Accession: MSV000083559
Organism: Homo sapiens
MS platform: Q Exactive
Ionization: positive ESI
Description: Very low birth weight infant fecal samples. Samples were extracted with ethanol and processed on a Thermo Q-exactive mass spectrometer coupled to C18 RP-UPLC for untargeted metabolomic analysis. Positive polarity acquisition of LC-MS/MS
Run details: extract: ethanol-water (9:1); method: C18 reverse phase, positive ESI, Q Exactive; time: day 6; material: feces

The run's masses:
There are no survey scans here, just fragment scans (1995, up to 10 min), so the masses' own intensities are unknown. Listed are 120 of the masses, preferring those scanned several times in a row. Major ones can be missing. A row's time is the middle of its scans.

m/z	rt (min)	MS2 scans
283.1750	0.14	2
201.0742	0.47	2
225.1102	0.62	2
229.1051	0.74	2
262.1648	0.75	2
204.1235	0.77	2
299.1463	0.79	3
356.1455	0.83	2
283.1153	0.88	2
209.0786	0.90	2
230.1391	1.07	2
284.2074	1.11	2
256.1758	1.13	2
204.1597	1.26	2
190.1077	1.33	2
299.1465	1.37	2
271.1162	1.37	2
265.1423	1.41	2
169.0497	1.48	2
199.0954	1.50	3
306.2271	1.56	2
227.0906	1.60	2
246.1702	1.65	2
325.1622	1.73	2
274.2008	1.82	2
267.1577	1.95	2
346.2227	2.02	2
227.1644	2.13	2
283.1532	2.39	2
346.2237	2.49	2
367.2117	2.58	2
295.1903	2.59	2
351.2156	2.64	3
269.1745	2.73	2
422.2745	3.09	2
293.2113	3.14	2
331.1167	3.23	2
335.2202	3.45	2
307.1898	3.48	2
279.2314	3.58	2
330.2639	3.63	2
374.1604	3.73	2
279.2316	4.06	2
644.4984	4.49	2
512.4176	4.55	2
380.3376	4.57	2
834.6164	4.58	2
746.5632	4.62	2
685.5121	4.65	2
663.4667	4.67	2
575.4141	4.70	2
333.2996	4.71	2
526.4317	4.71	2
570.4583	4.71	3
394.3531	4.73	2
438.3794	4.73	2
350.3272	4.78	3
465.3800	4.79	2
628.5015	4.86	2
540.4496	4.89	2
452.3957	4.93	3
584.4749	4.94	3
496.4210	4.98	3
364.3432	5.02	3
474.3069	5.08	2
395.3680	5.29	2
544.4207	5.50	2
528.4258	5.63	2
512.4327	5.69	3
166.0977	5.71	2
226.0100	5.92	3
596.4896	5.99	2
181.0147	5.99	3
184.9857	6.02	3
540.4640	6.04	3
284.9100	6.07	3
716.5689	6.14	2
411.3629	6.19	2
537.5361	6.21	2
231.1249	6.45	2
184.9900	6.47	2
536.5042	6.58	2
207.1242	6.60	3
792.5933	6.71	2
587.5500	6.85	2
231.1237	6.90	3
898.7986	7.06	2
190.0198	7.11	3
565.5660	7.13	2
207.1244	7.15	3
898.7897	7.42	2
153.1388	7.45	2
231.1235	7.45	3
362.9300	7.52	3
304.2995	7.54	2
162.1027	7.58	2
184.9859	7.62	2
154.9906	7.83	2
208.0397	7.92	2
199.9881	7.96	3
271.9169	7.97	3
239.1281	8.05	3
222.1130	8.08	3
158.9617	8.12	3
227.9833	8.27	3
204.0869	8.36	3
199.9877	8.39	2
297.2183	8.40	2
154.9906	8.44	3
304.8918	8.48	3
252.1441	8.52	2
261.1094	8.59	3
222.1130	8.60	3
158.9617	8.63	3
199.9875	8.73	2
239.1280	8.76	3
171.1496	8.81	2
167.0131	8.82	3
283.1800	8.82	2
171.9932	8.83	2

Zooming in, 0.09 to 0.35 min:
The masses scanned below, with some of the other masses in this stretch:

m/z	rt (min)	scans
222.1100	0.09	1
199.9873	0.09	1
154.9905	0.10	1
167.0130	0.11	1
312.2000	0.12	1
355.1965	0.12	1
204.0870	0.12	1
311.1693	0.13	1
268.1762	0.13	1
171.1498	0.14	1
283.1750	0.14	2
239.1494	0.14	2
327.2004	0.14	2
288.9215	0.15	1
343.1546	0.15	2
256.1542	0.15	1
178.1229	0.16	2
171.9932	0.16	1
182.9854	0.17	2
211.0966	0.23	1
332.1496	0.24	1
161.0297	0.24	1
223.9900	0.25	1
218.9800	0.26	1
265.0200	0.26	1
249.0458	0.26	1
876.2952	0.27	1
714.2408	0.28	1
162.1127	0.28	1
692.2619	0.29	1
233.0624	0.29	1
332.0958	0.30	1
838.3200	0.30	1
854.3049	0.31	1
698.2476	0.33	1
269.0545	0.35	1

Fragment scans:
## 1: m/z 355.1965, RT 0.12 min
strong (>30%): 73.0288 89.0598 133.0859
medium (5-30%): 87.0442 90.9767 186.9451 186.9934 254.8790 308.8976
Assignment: Likely formula C15H30O9 ([M+H]+, ion C15H31O9+).
Peaks:
m/z 133.0859 C6H13O3+
m/z 89.0598 C4H9O2+
m/z 87.0442 C4H7O2+
m/z 73.0288 C3H5O2+
Chance of each structure for C15H30O9 [M+H]+:
O=COCCOCCOCCOCCOCCOCCOCCO (in silico): 0.22
something else: 0.78

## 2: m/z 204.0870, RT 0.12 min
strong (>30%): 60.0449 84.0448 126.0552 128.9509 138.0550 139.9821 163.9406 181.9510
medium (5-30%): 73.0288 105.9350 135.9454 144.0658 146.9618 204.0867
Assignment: The ion is C8H14NO5+. Some main peaks are unassigned, so the spectrum may be mixed.

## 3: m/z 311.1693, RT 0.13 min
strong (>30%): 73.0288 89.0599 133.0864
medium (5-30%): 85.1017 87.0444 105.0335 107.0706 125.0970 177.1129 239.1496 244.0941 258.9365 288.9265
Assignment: Tentatively O=COCCOCCOCCOCCOCCOCCO or a related isomer (C13H26O8, [M+H]+).
Peaks:
m/z 239.1496 C10H23O6+ loss of C3H4O2
m/z 177.1129 C8H17O4+
m/z 133.0864 C6H13O3+
m/z 125.0970 C8H13O+
m/z 107.0706 C4H11O3+
m/z 105.0335 C7H5O+
m/z 89.0599 C4H9O2+
m/z 87.0444 C4H7O2+
m/z 85.1017 C6H13+
m/z 73.0288 C3H5O2+
Chance of each structure for C13H26O8 [M+H]+:
O=COCCOCCOCCOCCOCCOCCO: 0.41
O=C(O)CCOCCOCCOCCOCCOCCO: 0.03
something else: 0.56

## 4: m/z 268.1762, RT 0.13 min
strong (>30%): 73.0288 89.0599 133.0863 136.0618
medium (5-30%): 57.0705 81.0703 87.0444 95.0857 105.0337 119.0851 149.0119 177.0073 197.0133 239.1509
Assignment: The ion is C11H26NO6+.
Peaks:
m/z 133.0863 C6H13O3+
m/z 119.0851 C9H11+
m/z 105.0337 C7H5O+
m/z 95.0857 C7H11+
m/z 89.0599 C4H9O2+
m/z 87.0444 C4H7O2+
m/z 81.0703 C6H9+
m/z 73.0288 C3H5O2+
m/z 57.0705 C4H9+
Chance of each structure for C11H22O6 [M+NH4]+:
3-[2-[2-[2-(2-hydroxyethoxy)ethoxy]ethoxy]ethoxy]propanal, O=CCCOCCOCCOCCOCCO: 0.25
CCOCCOCCOCCOCCOC=O (in silico): 0.06
2-[2-[2-[2-(oxiran-2-ylmethoxy)ethoxy]ethoxy]ethoxy]ethanol, OCCOCCOCCOCCOCC1CO1: 0.03
something else: 0.66

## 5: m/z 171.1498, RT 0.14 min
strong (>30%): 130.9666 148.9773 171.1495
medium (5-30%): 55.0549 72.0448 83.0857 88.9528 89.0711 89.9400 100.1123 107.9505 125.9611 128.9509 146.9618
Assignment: Ion formula probably C9H19N2O+. Some main peaks are unassigned, so the spectrum may be mixed.

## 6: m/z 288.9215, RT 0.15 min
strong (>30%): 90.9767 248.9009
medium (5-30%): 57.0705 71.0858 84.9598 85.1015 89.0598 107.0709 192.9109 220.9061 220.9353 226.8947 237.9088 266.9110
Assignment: Reads as inorganic or metal-containing ion.

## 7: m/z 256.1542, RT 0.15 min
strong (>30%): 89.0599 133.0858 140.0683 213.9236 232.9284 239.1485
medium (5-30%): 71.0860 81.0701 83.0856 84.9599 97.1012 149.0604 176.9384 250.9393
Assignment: Ion formula probably C13H22NO4+. Another ion of the same compound would help confirm this. Some main peaks are unassigned, so the spectrum may be mixed.

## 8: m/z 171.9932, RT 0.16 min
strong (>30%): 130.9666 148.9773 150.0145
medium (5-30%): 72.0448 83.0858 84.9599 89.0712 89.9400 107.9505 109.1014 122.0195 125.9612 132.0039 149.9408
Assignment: Reads as inorganic or metal-containing ion.

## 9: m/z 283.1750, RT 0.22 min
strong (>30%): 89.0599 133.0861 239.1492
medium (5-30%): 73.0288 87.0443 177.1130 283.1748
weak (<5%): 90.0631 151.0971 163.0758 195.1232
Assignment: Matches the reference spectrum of Hexaethylene glycol. Formula C12H26O7, ion [M+H]+, structure OCCOCCOCCOCCOCCOCCO.
Peaks:
m/z 283.1748 precursor
m/z 239.1492 C10H23O6+ loss of C2H4O
m/z 195.1232 C8H19O5+ (*OCCOCCOCCOCCO)
m/z 177.1130 C8H17O4+ (*CCOCCOCCOCCO)
m/z 151.0971 C6H15O4+ (*OCCOCCOCCO)
m/z 133.0861 C6H13O3+ (*CCOCCOCCO)
m/z 89.0599 C4H9O2+ (*CCOCCO)
m/z 87.0443 C4H7O2+

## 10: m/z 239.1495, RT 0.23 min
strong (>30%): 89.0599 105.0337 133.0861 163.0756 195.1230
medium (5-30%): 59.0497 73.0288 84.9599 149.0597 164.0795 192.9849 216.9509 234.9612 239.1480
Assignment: The ion is C10H23O6+. May be an in-source fragment.
Peaks:
m/z 239.1480 precursor
m/z 195.1230 C8H19O5+ loss of C2H4O
m/z 133.0861 C6H13O3+
m/z 105.0337 C7H5O+
m/z 89.0599 C4H9O2+
m/z 73.0288 C3H5O2+
m/z 59.0497 C3H7O+

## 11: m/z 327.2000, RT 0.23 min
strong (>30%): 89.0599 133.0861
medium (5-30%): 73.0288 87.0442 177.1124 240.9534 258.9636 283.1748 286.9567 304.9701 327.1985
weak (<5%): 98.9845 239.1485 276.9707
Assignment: Tentatively heptaethylene glycol, OCCOCCOCCOCCOCCOCCOCCO (C14H30O8, [M+H]+). Class: Organooxygen compounds.
Peaks:
m/z 327.1985 precursor
m/z 283.1748 C12H27O7+ loss of C2H4O
m/z 177.1124 C8H17O4+
m/z 133.0861 C6H13O3+
m/z 89.0599 C4H9O2+
m/z 87.0442 C4H7O2+
m/z 73.0288 C3H5O2+
Chance of each structure for C14H30O8 [M+H]+:
heptaethylene glycol, OCCOCCOCCOCCOCCOCCOCCO: 0.58
something else: 0.42

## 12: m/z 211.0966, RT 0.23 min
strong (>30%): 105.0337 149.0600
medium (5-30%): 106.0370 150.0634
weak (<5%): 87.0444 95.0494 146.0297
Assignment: Tentatively 2-(2-Hydroxyethoxy)ethyl benzoate, O=C(OCCOCCO)c1ccccc1 or a related isomer (C11H14O4, [M+H]+).
Peaks:
m/z 149.0600 C9H9O2+ loss of C2H6O2
m/z 105.0337 C7H5O+
Chance of each structure for C11H14O4 [M+H]+:
2-(2-Hydroxyethoxy)ethyl benzoate, O=C(OCCOCCO)c1ccccc1: 0.44
something else: 0.56

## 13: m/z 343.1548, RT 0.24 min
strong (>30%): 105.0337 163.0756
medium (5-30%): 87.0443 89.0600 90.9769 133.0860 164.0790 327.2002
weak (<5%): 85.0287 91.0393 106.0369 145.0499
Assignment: Tentatively Di(propylene glycol) dibenzoate, CC(COCC(C)OC(=O)c1ccccc1)OC(=O)c1ccccc1 (C20H22O5, [M+H]+). Class: Benzene and substituted derivatives.
Peaks:
m/z 163.0756 C10H11O2+
m/z 105.0337 C7H5O+
m/z 87.0443 C4H7O2+
m/z 85.0287 C4H5O2+
Chance of each structure for C20H22O5 [M+H]+:
Di(propylene glycol) dibenzoate, CC(COCC(C)OC(=O)c1ccccc1)OC(=O)c1ccccc1: 0.59
2-(2-benzoyloxypropoxy)propyl benzoate, CC(COC(=O)c1ccccc1)OCC(C)OC(=O)c1ccccc1: 0.11
3-(3-benzoyloxypropoxy)propyl benzoate, O=C(OCCCOCCCOC(=O)c1ccccc1)c1ccccc1: 0.10
2-(1-benzoyloxypropan-2-yloxy)propyl benzoate, CC(COC(=O)c1ccccc1)OC(C)COC(=O)c1ccccc1: 0.09
something else: 0.11

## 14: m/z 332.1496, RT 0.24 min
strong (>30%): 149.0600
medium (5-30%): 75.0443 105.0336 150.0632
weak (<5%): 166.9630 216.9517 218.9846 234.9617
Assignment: Tentatively Diethylene glycol dibenzoate, O=C(OCCOCCOC(=O)c1ccccc1)c1ccccc1 (C18H18O5, [M+NH4]+).
Peaks:
m/z 149.0600 C9H9O2+
m/z 105.0336 C7H5O+
m/z 75.0443 C3H7O2+
Chance of each structure for C18H18O5 [M+NH4]+:
Diethylene glycol dibenzoate, O=C(OCCOCCOC(=O)c1ccccc1)c1ccccc1: 0.69
something else: 0.31

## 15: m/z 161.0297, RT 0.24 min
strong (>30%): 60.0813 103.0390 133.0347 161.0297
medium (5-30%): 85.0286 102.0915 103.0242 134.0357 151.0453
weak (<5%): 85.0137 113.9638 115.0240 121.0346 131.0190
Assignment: Probably not a sample metabolite as such: magnesium adduct ion, MgC4H9O5+.

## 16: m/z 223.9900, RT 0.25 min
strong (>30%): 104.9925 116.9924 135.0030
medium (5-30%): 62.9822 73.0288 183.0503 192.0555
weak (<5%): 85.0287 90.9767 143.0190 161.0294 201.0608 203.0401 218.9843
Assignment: Reads as inorganic or metal-containing ion. This scan alone may not settle the call.

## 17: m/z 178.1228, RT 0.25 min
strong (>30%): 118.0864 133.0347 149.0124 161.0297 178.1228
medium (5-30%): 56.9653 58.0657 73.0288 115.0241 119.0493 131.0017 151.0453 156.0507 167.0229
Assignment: Ion formula probably C11H16NO+. Some main peaks are unassigned, so the spectrum may be mixed.

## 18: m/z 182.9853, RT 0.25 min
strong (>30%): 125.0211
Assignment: Probably not a sample metabolite as such: iron adduct ion, FeC5H7N2O2+. This scan alone may not settle the call.

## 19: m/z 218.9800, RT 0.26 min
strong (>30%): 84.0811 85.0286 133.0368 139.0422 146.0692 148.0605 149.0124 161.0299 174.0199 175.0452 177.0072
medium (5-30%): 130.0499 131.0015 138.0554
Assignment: Reads as inorganic or metal-containing ion. This scan alone may not settle the call.

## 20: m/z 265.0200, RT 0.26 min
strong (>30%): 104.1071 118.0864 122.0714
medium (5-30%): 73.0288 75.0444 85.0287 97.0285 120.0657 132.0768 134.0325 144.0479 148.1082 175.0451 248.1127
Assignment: Reads as inorganic or metal-containing ion. This scan alone may not settle the call.

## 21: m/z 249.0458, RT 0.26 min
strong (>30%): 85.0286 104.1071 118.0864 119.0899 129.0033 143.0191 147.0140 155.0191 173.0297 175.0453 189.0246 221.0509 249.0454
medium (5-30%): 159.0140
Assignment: Neutral losses: CO to 221.0509, C2H4O2 to 189.0246, C2H2O3 to 175.0453.

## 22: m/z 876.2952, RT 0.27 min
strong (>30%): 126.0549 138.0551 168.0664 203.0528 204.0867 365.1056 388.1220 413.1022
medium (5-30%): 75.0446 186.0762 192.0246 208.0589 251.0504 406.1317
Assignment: Likely formula C32H55NO25 ([M+Na]+, ion C32H55NNaO25+).
Peaks:
m/z 406.1317 C14H25NNaO11+
m/z 388.1220 C14H23NNaO10+
m/z 365.1056 C12H22NaO11+
m/z 208.0589 C8H11NNaO4+
m/z 204.0867 C8H14NO5+
m/z 203.0528 C6H12NaO6+
m/z 186.0762 C8H12NO4+
m/z 168.0664 C8H10NO3+
m/z 138.0551 C7H8NO2+
m/z 126.0549 C6H8NO2+
m/z 75.0446 C3H7O2+
Chance of each structure for C32H55NO25 [M+Na]+:
Lacto-N-fucopentaose V, CC(=O)NC1C(OC2C(O)C(CO)OC(OC(C(O)CO)C(OC3OC(C)C(O)C(O)C3O)C(O)C=O)C2O)OC(CO)C(O)C1OC1OC(CO)C(O)C(O)C1O: 0.07
CC(=O)NC1C(OC2C(O)C(CO)OC(OC3C(CO)OC(OC4OC(C)C(O)C(O)C4O)C(O)C3O)C2O)OC(CO)C(O)C1OC1OC(CO)C(O)C(O)C1O: 0.04
CC(=O)NC1C(OC2C(O)C(CO)OC(OC3C(CO)OC(O)C(O)C3OC3OC(C)C(O)C(O)C3O)C2O)OC(CO)C(O)C1OC1OC(CO)C(O)C(O)C1O: 0.04
Lacto-N-fucopentaose-2, CC(=O)NC1C(OC2C(O)C(CO)OC(OC(C(O)CO)C(O)C(O)C=O)C2O)OC(CO)C(OC2OC(C)C(O)C(O)C2O)C1OC1OC(CO)C(O)C(O)C1O: 0.04
something else: 0.81

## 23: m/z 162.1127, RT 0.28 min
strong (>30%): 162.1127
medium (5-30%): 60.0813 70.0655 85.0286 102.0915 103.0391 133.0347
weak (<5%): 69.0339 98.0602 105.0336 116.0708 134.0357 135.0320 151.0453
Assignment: The ion is C7H16NO3+.
Peaks:
m/z 162.1127 precursor
m/z 116.0708 C5H10NO2+ loss of C2H6O
m/z 103.0391 C4H7O3+ loss of C3H9N
m/z 102.0915 C5H12NO+ loss of C2H4O2
m/z 98.0602 C5H8NO+
m/z 85.0286 C4H5O2+
m/z 70.0655 C4H8N+ loss of C3H8O3
m/z 69.0339 C4H5O+
m/z 60.0813 C3H10N+

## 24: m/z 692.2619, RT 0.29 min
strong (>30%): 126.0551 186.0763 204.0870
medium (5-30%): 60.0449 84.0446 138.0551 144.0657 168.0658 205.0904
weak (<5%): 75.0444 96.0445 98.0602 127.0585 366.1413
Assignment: Tentatively alpha-Galp-(1->4)-[alpha-Fucp-(1->2)]-Galp-(1->4)-GlcpNAc, CC(=O)NC1C(O)OC(CO)C(OC2OC(CO)C(OC3OC(CO)C(O)C(O)C3O)C(O)C2OC2OC(C)C(O)C(O)C2O)C1O or a related isomer (C26H45NO20, [M+H]+).
Peaks:
m/z 366.1413 C14H24NO10+
m/z 204.0870 C8H14NO5+
m/z 186.0763 C8H12NO4+
m/z 168.0658 C8H10NO3+
m/z 144.0657 C6H10NO3+
m/z 138.0551 C7H8NO2+
m/z 126.0551 C6H8NO2+
m/z 98.0602 C5H8NO+
m/z 84.0446 C4H6NO+
m/z 75.0444 C3H7O2+
m/z 60.0449 C2H6NO+

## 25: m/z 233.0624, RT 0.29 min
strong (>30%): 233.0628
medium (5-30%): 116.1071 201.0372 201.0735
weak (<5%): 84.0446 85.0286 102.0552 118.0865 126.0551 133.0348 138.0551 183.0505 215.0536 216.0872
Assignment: The ion is C7H14NaO7+. This scan alone may not settle the call.

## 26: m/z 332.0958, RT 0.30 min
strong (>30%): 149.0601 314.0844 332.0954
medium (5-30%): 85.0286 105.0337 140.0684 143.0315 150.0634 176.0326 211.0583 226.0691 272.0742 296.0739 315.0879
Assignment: Likely formula C11H19NO9 ([M+Na]+, ion C11H19NNaO9+).
Peaks:
m/z 332.0954 precursor
m/z 314.0844 C11H17NNaO8+ loss of H2O
m/z 272.0742 C9H15NNaO7+ loss of C2H4O2
m/z 226.0691 C8H13NNaO5+
m/z 211.0583 C8H12NaO5+
m/z 149.0601 C9H9O2+
m/z 143.0315 C4H8NaO4+
m/z 140.0684 C5H11NNaO2+
m/z 105.0337 C7H5O+
m/z 85.0286 C4H5O2+
Chance of each structure for C11H19NO9 [M+Na]+:
N-acetylneuraminate, CC(=O)NC1C(O)CC(O)(C(=O)O)OC1C(O)C(O)CO: 0.28
Aceneuramic acid, CC(=O)NC(C(O)CC(=O)C(=O)O)C(O)C(O)C(O)CO: 0.10
CC(=O)N(O)C1C(O)CC(O)(C(=O)O)OC1CC(O)CO: 0.08
CC(=O)NC1CC(O)(C(=O)O)OC(C(O)C(O)CO)C1O: 0.07
CC(=O)NC(O)(CC(=O)C(=O)O)CC(O)C(O)C(O)CO: 0.06
something else: 0.41

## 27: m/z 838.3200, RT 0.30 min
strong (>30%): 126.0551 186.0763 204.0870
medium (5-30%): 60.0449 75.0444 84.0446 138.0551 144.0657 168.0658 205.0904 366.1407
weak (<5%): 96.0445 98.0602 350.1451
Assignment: Tentatively CC(=O)NC1C(OC2C(O)C(CO)OC(OC3C(O)C(CO)OC(O)C3OC3OC(C)C(O)C(O)C3O)C2OC2OC(C)C(O)C(O)C2O)OC(CO)C(O)C1O or a related isomer (C32H55NO24, [M+H]+).
Peaks:
m/z 366.1407 C14H24NO10+
m/z 350.1451 C14H24NO9+
m/z 204.0870 C8H14NO5+
m/z 186.0763 C8H12NO4+
m/z 168.0658 C8H10NO3+
m/z 144.0657 C6H10NO3+
m/z 138.0551 C7H8NO2+
m/z 126.0551 C6H8NO2+
m/z 84.0446 C4H6NO+
m/z 75.0444 C3H7O2+
m/z 60.0449 C2H6NO+
Chance of each structure for C32H55NO24 [M+H]+:
CC(=O)NC1C(OC2C(O)C(CO)OC(OC3C(O)C(CO)OC(O)C3OC3OC(C)C(O)C(O)C3O)C2OC2OC(C)C(O)C(O)C2O)OC(CO)C(O)C1O: 0.04
CC(=O)NC1C(OC2C(O)C(CO)OC(OC3C(CO)OC(O)C(O)C3OC3OC(C)C(O)C(O)C3O)C2OC2OC(C)C(O)C(O)C2O)OC(CO)C(O)C1O: 0.04
Glycan iso-A-Pentasaccharide, CC(=O)NC1C(OC2C(O)C(CO)OC(OC3C(O)C(O)OC(CO)C3OC3OC(C)C(O)C(O)C3O)C2OC2OC(C)C(O)C(O)C2O)OC(CO)C(O)C1O: 0.04
something else: 0.88

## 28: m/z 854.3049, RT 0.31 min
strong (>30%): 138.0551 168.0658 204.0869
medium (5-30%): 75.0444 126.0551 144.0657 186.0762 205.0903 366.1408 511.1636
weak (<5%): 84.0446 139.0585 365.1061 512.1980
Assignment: By mass alone: 168.0658 C8H10NO3+, 144.0657 C6H10NO3+, 138.0551 C7H8NO2+, 126.0551 C6H8NO2+, 75.0444 C3H7O2+.

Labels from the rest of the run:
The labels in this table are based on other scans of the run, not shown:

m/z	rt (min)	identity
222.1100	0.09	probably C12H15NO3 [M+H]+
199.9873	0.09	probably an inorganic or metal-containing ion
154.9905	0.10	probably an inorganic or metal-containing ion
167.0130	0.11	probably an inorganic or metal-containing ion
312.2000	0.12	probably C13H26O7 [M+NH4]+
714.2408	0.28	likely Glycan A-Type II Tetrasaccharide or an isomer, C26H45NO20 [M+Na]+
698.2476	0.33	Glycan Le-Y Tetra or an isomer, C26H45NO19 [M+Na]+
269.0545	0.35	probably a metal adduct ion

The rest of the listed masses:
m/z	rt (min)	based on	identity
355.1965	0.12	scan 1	probably C15H30O9 [M+H]+
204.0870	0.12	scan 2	probably C8H14NO5+ (the spectrum may be mixed)
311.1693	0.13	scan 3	tentatively O=COCCOCCOCCOCCOCCOCCO or an isomer, C13H26O8 [M+H]+, usually a lab contaminant
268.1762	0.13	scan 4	C11H26NO6+
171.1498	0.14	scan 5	tentatively C9H19N2O+ (the spectrum may be mixed)
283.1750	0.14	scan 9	putatively Hexaethylene glycol, C12H26O7 [M+H]+, usually a lab contaminant
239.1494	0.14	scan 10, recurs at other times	C10H23O6+ (perhaps background, or a peak's tail)
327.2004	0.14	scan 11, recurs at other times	tentatively heptaethylene glycol, C14H30O8 [M+H]+, usually a lab contaminant (perhaps background, or a peak's tail)
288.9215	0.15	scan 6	probably an inorganic or metal-containing ion
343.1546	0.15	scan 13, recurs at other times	tentatively Di(propylene glycol) dibenzoate, C20H22O5 [M+H]+, usually a lab contaminant (perhaps background, or a peak's tail)
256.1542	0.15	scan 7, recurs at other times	tentatively C13H22NO4+ (the spectrum may be mixed) (perhaps background, or a peak's tail)
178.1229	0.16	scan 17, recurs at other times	tentatively C11H16NO+ (the spectrum may be mixed) (perhaps background, or a peak's tail)
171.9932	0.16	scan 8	probably an inorganic or metal-containing ion
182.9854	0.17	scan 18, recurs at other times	probably an iron adduct ion (perhaps background, or a peak's tail)
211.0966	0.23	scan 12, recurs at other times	tentatively 2-(2-Hydroxyethoxy)ethyl benzoate or an isomer, C11H14O4 [M+H]+, usually a lab contaminant (perhaps background, or a peak's tail)
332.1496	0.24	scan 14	tentatively Diethylene glycol dibenzoate, C18H18O5 [M+NH4]+, usually a lab contaminant
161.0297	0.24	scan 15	probably a magnesium adduct ion
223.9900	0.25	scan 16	probably an inorganic or metal-containing ion
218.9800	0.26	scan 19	probably an inorganic or metal-containing ion
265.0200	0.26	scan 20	probably an inorganic or metal-containing ion
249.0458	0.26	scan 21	unassigned
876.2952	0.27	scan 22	probably C32H55NO25 [M+Na]+
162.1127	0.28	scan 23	C7H16NO3+
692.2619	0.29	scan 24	tentatively alpha-Galp-(1->4)-[alpha-Fucp-(1->2)]-Galp-(1->4)-GlcpNAc or an isomer, C26H45NO20 [M+H]+
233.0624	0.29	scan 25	probably C7H14NaO7+
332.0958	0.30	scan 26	probably C11H19NO9 [M+Na]+
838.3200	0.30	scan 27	tentatively CC(=O)NC1C(OC2C(O)C(CO)OC(OC3C(O)C(CO)OC(O)C3OC3OC(C)C(O)C(O)C3O)C2OC2OC(C)C(O)C(O)C2O)OC(CO)C(O)C1O or an isomer, C32H55NO24 [M+H]+
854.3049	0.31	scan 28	unassigned